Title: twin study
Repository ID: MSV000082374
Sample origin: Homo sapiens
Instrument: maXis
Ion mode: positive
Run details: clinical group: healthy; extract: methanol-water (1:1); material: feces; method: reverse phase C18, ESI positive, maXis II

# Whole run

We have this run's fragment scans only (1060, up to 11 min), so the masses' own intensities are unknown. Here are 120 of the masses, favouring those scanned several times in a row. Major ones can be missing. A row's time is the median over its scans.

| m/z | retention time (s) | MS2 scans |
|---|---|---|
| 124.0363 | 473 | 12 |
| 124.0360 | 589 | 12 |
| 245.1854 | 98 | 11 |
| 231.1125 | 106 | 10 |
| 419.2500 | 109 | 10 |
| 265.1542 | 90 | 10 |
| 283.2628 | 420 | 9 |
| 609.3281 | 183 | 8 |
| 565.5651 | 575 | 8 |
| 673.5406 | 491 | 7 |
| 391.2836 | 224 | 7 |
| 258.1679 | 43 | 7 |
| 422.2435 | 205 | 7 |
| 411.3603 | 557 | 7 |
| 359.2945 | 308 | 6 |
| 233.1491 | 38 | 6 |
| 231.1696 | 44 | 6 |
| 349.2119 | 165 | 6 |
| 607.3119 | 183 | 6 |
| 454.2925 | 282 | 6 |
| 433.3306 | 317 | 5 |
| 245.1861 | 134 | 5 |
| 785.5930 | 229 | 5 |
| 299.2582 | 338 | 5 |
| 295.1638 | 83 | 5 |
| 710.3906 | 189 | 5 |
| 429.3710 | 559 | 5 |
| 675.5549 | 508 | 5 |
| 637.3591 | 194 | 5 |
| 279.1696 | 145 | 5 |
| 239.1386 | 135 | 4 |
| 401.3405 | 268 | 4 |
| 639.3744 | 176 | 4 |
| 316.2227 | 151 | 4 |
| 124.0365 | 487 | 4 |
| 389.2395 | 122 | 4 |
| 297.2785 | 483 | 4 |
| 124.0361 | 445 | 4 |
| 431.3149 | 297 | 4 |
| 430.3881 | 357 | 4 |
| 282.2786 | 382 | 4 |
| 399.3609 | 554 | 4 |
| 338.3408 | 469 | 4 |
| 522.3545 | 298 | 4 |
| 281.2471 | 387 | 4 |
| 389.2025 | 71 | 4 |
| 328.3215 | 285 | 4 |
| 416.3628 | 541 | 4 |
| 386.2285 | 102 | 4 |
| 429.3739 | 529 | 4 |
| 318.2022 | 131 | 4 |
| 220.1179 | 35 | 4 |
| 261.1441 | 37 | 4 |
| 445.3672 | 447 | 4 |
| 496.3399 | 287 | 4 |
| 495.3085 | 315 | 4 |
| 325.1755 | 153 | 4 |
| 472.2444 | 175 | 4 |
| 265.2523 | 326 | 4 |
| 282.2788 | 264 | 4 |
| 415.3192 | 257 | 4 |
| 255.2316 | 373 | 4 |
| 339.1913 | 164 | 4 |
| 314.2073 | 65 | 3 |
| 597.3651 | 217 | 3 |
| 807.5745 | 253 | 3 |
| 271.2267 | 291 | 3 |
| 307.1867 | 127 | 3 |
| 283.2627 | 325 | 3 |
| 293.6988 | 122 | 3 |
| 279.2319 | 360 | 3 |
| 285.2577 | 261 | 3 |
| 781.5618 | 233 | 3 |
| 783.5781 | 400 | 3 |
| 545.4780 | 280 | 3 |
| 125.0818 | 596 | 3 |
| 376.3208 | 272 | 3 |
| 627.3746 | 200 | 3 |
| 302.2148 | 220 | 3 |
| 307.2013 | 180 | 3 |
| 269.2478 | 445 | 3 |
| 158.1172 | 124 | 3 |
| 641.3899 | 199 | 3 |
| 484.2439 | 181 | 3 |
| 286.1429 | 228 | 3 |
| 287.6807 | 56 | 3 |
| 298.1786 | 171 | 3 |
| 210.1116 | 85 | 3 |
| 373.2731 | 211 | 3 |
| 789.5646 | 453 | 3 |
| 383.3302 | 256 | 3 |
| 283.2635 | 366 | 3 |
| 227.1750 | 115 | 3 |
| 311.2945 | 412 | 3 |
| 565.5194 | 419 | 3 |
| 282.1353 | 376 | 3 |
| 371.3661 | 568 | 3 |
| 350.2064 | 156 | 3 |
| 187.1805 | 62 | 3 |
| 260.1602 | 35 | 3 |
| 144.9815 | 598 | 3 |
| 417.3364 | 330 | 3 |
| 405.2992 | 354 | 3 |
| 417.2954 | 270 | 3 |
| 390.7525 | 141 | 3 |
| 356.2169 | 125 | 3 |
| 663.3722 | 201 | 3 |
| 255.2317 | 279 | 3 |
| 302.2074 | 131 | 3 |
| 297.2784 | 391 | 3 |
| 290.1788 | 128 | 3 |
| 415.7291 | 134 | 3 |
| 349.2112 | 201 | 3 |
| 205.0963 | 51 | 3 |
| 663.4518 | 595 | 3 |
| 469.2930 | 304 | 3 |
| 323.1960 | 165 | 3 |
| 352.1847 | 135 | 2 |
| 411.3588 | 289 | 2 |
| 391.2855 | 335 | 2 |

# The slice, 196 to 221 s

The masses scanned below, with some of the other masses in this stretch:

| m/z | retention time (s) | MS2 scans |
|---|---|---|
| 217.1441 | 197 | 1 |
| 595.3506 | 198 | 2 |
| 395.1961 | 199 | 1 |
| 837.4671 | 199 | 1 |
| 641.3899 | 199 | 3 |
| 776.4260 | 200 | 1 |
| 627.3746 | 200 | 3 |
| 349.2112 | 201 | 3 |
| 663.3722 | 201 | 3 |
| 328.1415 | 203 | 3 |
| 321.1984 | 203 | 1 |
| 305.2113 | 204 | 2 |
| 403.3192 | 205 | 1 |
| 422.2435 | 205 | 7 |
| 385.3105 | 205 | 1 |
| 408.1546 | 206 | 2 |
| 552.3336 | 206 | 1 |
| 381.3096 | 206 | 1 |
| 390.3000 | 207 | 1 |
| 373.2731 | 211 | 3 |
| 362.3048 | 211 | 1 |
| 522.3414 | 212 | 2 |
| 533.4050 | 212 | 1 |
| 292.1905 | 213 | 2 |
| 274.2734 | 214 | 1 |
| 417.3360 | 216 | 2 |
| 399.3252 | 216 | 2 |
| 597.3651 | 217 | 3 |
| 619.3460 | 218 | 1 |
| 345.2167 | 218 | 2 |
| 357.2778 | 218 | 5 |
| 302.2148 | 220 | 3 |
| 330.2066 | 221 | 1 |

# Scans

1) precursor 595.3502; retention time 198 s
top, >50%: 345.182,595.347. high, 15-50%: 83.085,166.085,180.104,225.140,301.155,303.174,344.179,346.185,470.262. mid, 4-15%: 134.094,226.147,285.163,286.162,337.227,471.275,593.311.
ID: By mass alone: 83.085 C6H11+.

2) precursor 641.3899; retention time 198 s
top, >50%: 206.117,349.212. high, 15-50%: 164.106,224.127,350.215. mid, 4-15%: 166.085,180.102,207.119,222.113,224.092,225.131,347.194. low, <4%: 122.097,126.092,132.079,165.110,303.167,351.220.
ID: C35H53N4O7+; most likely C35H52N4O7 as [M+H]+. No structure assigned.
Peak formulas, by exact mass:
164.106 = C10H14NO+
166.085 = C9H12NO2+
180.102 = C10H14NO2+
206.117 = C12H16NO2+
224.127 = C12H18NO3+
347.194 = C19H27N2O4+
349.212 = C19H29N2O4+

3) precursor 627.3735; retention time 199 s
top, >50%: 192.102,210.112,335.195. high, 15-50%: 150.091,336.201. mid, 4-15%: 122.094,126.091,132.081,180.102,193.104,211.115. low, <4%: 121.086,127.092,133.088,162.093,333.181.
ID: By mass alone: 132.081 C9H10N+, 126.091 C7H12NO+.

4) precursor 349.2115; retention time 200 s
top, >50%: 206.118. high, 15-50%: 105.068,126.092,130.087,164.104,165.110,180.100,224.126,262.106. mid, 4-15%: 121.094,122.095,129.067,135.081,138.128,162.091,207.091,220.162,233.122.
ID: Ion formula probably C19H29N2O4+.

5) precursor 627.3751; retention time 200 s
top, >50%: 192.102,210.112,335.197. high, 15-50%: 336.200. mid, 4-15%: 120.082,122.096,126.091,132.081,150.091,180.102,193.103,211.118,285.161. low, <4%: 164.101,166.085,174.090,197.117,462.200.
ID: By mass alone: 132.081 C9H10N+, 122.096 C8H12N+.

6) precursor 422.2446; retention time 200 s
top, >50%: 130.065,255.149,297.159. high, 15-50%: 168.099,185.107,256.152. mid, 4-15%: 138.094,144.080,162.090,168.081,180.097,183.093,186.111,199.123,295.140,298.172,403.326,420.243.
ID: C25H32N3O3+; most likely C25H31N3O3 as [M+H]+. No structure assigned. A better scan would help confirm this.
Peak formulas, by exact mass:
130.065 = C9H8N+
144.080 = C10H10N+
162.090 = C10H12NO+
168.081 = C12H10N+
185.107 = C12H13N2+
199.123 = C13H15N2+
255.149 = C16H19N2O+
297.159 = C18H21N2O2+

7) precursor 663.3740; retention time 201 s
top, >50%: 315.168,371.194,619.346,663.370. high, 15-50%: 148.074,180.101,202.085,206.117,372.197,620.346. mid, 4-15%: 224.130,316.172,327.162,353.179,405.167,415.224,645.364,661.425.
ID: Appears at about the same time as scan 2, and the two masses fit one molecule, C35H52N4O7, as [M+H]+ there and [M+Na]+ here. So this ion is probably C35H52N4NaO7+.
Peak formulas, by exact mass:
148.074 = C7H8N4+•
180.101 = C10H14NO2+
202.085 = C12H12NO2+
206.117 = C12H16NO2+
224.130 = C15H16N2+•
327.162 = C12H24N4NaO5+
663.370 = precursor

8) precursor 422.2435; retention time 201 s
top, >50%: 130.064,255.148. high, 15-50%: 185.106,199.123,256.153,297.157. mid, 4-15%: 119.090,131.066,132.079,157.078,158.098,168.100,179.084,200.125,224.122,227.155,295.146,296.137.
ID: C25H32N3O3+; most likely C25H31N3O3 as [M+H]+. No structure assigned. A better scan would help confirm this.
Peak formulas, by exact mass:
130.064 = C9H8N+
168.100 = C9H14NO2+
185.106 = C12H13N2+
199.123 = C13H15N2+
255.148 = C16H19N2O+
295.146 = C23H19+
296.137 = C17H18N3O2+
297.157 = C18H21N2O2+

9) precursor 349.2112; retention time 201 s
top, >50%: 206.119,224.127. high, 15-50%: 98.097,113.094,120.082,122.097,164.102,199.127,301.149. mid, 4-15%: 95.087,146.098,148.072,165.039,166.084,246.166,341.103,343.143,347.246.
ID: By mass alone: 98.097 C6H12N+.

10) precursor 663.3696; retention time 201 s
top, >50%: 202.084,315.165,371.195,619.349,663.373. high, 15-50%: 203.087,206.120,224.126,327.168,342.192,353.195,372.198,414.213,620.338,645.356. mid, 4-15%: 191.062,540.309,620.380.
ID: Elutes with scan 2, and the two masses fit one molecule, C35H52N4O7, as [M+H]+ there and [M+Na]+ here. That would make the ion C35H52N4NaO7+.
Peak formulas, by exact mass:
202.084 = C10H13NNaO2+
342.192 = C21H25N3Na+
414.213 = C24H29N3NaO2+
540.309 = C33H43NNaO4+
620.338 = C34H49N2NaO7+•
645.356 = C35H50N4NaO6+ (loss of H2O)
663.373 = precursor

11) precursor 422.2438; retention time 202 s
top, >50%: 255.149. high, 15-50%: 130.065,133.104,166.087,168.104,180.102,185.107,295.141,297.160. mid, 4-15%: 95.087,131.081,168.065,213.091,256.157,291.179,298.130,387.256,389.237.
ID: C25H32N3O3+; most likely C25H31N3O3 as [M+H]+. No structure assigned. A better scan would help confirm this.
Peak formulas, by exact mass:
130.065 = C9H8N+
131.081 = C5H11N2O2+
168.065 = C8H10NO3+
185.107 = C12H13N2+
213.091 = C14H13O2+
255.149 = C16H19N2O+
256.157 = C16H20N2O+•
295.141 = C18H19N2O2+
297.160 = C18H21N2O2+
298.130 = C17H18N2O3+•

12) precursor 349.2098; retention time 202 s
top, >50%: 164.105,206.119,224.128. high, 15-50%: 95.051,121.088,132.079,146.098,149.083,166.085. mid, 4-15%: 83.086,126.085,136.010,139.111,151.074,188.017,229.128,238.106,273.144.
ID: By mass alone: 83.086 C6H11+.

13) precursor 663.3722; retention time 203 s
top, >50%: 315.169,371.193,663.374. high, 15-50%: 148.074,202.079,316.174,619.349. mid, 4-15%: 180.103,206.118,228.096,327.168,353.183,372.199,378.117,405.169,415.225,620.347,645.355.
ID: Comes out with scan 2, and together they fit one molecule, C35H52N4O7, as [M+H]+ there and [M+Na]+ here. The ion is then C35H52N4NaO7+.
Peak formulas, by exact mass:
202.079 = C5H13N3NaO4+
206.118 = C12H16NO2+
405.169 = C25H25O5+
415.225 = C28H31O3+
645.355 = C35H50N4NaO6+ (loss of H2O)
663.374 = precursor

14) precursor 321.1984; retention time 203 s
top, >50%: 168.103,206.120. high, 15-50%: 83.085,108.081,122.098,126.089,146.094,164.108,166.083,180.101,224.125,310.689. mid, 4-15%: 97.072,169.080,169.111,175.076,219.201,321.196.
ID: By mass alone: 108.081 C7H10N+, 83.085 C6H11+.

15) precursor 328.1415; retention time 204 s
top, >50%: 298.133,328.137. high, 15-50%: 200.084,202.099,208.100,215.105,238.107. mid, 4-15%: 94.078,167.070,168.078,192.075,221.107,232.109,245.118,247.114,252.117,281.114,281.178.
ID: No annotation.

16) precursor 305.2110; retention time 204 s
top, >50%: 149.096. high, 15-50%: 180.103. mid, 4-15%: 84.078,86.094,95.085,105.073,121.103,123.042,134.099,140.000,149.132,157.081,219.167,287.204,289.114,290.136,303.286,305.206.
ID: C19H29O3+; most likely C19H28O3 as [M+H]+. No structure assigned.
Peak formulas, by exact mass:
95.085 = C7H11+
149.096 = C10H13O+
149.132 = C11H17+
305.206 = precursor

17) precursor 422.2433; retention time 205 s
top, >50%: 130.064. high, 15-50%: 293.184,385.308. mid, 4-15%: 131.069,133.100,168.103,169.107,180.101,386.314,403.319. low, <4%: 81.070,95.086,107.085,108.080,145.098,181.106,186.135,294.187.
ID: C25H32N3O3+; most likely C25H31N3O3 as [M+H]+. No structure assigned.
Peak formulas, by exact mass:
130.064 = C9H8N+
133.100 = C10H13+
180.101 = C10H14NO2+
293.184 = C16H25N2O3+

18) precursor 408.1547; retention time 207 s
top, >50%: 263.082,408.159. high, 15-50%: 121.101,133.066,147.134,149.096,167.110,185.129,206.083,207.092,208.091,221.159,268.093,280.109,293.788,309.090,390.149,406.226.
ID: By mass alone: 149.096 C10H13O+, 121.101 C9H13+.

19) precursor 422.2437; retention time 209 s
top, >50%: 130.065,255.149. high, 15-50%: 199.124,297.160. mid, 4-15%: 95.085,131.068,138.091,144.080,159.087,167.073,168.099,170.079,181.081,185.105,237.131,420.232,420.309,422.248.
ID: Ion formula probably C25H32N3O3+.
Peak formulas, by exact mass:
95.085 = C7H11+
130.065 = C9H8N+
138.091 = C8H12NO+
144.080 = C10H10N+
255.149 = C16H19N2O+
297.160 = C18H21N2O2+

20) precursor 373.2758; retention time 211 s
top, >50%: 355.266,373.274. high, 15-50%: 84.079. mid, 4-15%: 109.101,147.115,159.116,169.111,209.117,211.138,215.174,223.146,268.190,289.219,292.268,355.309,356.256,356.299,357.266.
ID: Precursor loses H2O to 355.266. By mass alone: 159.116 C12H15+, 109.101 C8H13+.

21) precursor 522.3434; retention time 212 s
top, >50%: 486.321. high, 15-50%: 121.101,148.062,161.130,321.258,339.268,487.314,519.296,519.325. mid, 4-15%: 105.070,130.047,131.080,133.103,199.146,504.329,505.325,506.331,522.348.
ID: C29H48NO7+; most likely C29H47NO7 as [M+H]+. No structure assigned.

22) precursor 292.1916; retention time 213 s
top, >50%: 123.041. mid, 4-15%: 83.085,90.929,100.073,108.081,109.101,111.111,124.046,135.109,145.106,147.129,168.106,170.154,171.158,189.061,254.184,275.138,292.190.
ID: Ion formula probably C17H26NO3+. A better scan would help confirm this. Much of the strong signal is not assigned to this ion.

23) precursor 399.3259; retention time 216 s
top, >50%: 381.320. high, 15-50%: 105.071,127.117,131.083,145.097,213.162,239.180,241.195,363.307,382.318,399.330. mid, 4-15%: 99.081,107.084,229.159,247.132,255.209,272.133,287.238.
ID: Ion formula C27H43O2+; adduct and structure open.

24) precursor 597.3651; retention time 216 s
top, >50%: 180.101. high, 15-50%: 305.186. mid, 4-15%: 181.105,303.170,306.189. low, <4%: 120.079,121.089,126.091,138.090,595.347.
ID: Likely Stercobilinogen, CCC1C(=O)NC(Cc2[nH]c(Cc3[nH]c(CC4NC(=O)C(C)C4CC)c(C)c3CCC(=O)O)c(CCC(=O)O)c2C)C1C (C33H48N4O6, [M+H]+). Likely class: Tetrapyrroles and derivatives.
Structure candidates for C33H48N4O6 [M+H]+, most likely first:
Stercobilinogen, CCC1C(=O)NC(Cc2[nH]c(Cc3[nH]c(CC4NC(=O)C(C)C4CC)c(C)c3CCC(=O)O)c(CCC(=O)O)c2C)C1C, p=72%
none of these, p=28%
Peak formulas, by exact mass:
180.101 = C10H14NO2+
303.170 = C17H23N2O3+
305.186 = C17H25N2O3+

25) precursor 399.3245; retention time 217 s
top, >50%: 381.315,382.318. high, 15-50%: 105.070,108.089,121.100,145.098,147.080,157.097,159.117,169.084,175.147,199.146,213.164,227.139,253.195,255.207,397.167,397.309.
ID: Ion formula C27H43O2+; adduct and structure open.

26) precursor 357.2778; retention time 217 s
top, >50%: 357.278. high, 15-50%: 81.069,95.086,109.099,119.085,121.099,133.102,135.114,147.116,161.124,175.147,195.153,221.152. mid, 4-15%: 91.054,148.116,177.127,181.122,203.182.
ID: Ion formula C24H37O2+; adduct and structure open.

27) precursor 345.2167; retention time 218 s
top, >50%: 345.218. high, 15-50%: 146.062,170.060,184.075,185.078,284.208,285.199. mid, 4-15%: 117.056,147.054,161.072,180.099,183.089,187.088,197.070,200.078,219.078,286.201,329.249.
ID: No confident match or formula.

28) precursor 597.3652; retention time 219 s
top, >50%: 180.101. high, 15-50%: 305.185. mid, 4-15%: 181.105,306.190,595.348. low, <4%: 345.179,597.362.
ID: Likely Stercobilinogen, CCC1C(=O)NC(Cc2[nH]c(Cc3[nH]c(CC4NC(=O)C(C)C4CC)c(C)c3CCC(=O)O)c(CCC(=O)O)c2C)C1C (C33H48N4O6, [M+H]+). Likely class: Tetrapyrroles and derivatives.
Structure candidates for C33H48N4O6 [M+H]+, most likely first:
Stercobilinogen, CCC1C(=O)NC(Cc2[nH]c(Cc3[nH]c(CC4NC(=O)C(C)C4CC)c(C)c3CCC(=O)O)c(CCC(=O)O)c2C)C1C, p=72%
none of these, p=28%
Peak formulas, by exact mass:
180.101 = C10H14NO2+
305.185 = C17H25N2O3+
597.362 = precursor

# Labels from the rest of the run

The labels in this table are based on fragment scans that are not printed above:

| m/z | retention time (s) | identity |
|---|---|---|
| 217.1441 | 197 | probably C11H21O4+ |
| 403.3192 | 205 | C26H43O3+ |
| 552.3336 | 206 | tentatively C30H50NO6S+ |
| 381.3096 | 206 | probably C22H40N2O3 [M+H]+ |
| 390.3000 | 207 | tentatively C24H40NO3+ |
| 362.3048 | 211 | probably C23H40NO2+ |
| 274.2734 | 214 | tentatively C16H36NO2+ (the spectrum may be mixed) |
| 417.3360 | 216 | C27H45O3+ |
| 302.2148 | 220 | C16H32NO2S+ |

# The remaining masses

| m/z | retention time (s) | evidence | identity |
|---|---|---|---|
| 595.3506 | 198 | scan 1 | unlabelled |
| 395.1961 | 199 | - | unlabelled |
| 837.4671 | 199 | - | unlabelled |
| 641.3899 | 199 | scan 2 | probably C35H52N4O7 [M+H]+ |
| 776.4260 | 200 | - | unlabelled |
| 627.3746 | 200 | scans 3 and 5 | unlabelled |
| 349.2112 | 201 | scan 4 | tentatively C19H29N2O4+ |
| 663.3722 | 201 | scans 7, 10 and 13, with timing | probably [M+Na]+ of the molecule that gives 641.3899 (C35H52N4O7) |
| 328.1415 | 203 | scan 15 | unlabelled |
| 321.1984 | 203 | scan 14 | unlabelled |
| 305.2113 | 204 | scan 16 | probably C19H28O3 [M+H]+ |
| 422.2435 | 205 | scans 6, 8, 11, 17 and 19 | probably C25H31N3O3 [M+H]+ |
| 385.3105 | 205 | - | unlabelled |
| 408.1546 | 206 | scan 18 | unlabelled |
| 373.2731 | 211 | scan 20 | unlabelled |
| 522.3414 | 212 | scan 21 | probably C29H47NO7 [M+H]+ |
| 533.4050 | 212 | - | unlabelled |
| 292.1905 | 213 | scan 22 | tentatively C17H26NO3+ (the spectrum may be mixed) |
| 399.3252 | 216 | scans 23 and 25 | probably C27H43O2+ |
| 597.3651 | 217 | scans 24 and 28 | likely Stercobilinogen, C33H48N4O6 [M+H]+ |
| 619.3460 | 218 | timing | probably [M+Na]+ of the molecule that gives 597.3651 (likely Stercobilinogen) |
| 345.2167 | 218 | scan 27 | unlabelled |
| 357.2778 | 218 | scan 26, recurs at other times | probably C24H37O2+ (perhaps background, or a peak's tail) |
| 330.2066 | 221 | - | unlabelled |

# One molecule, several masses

- At 199 s, 2 masses probably come from one molecule, C35H52N4O7: 641.3899 [M+H]+ and 663.3722 [M+Na]+.
- At 217 s, 2 masses probably come from one molecule, likely Stercobilinogen (C33H48N4O6): 597.3651 [M+H]+ and 619.3460 [M+Na]+.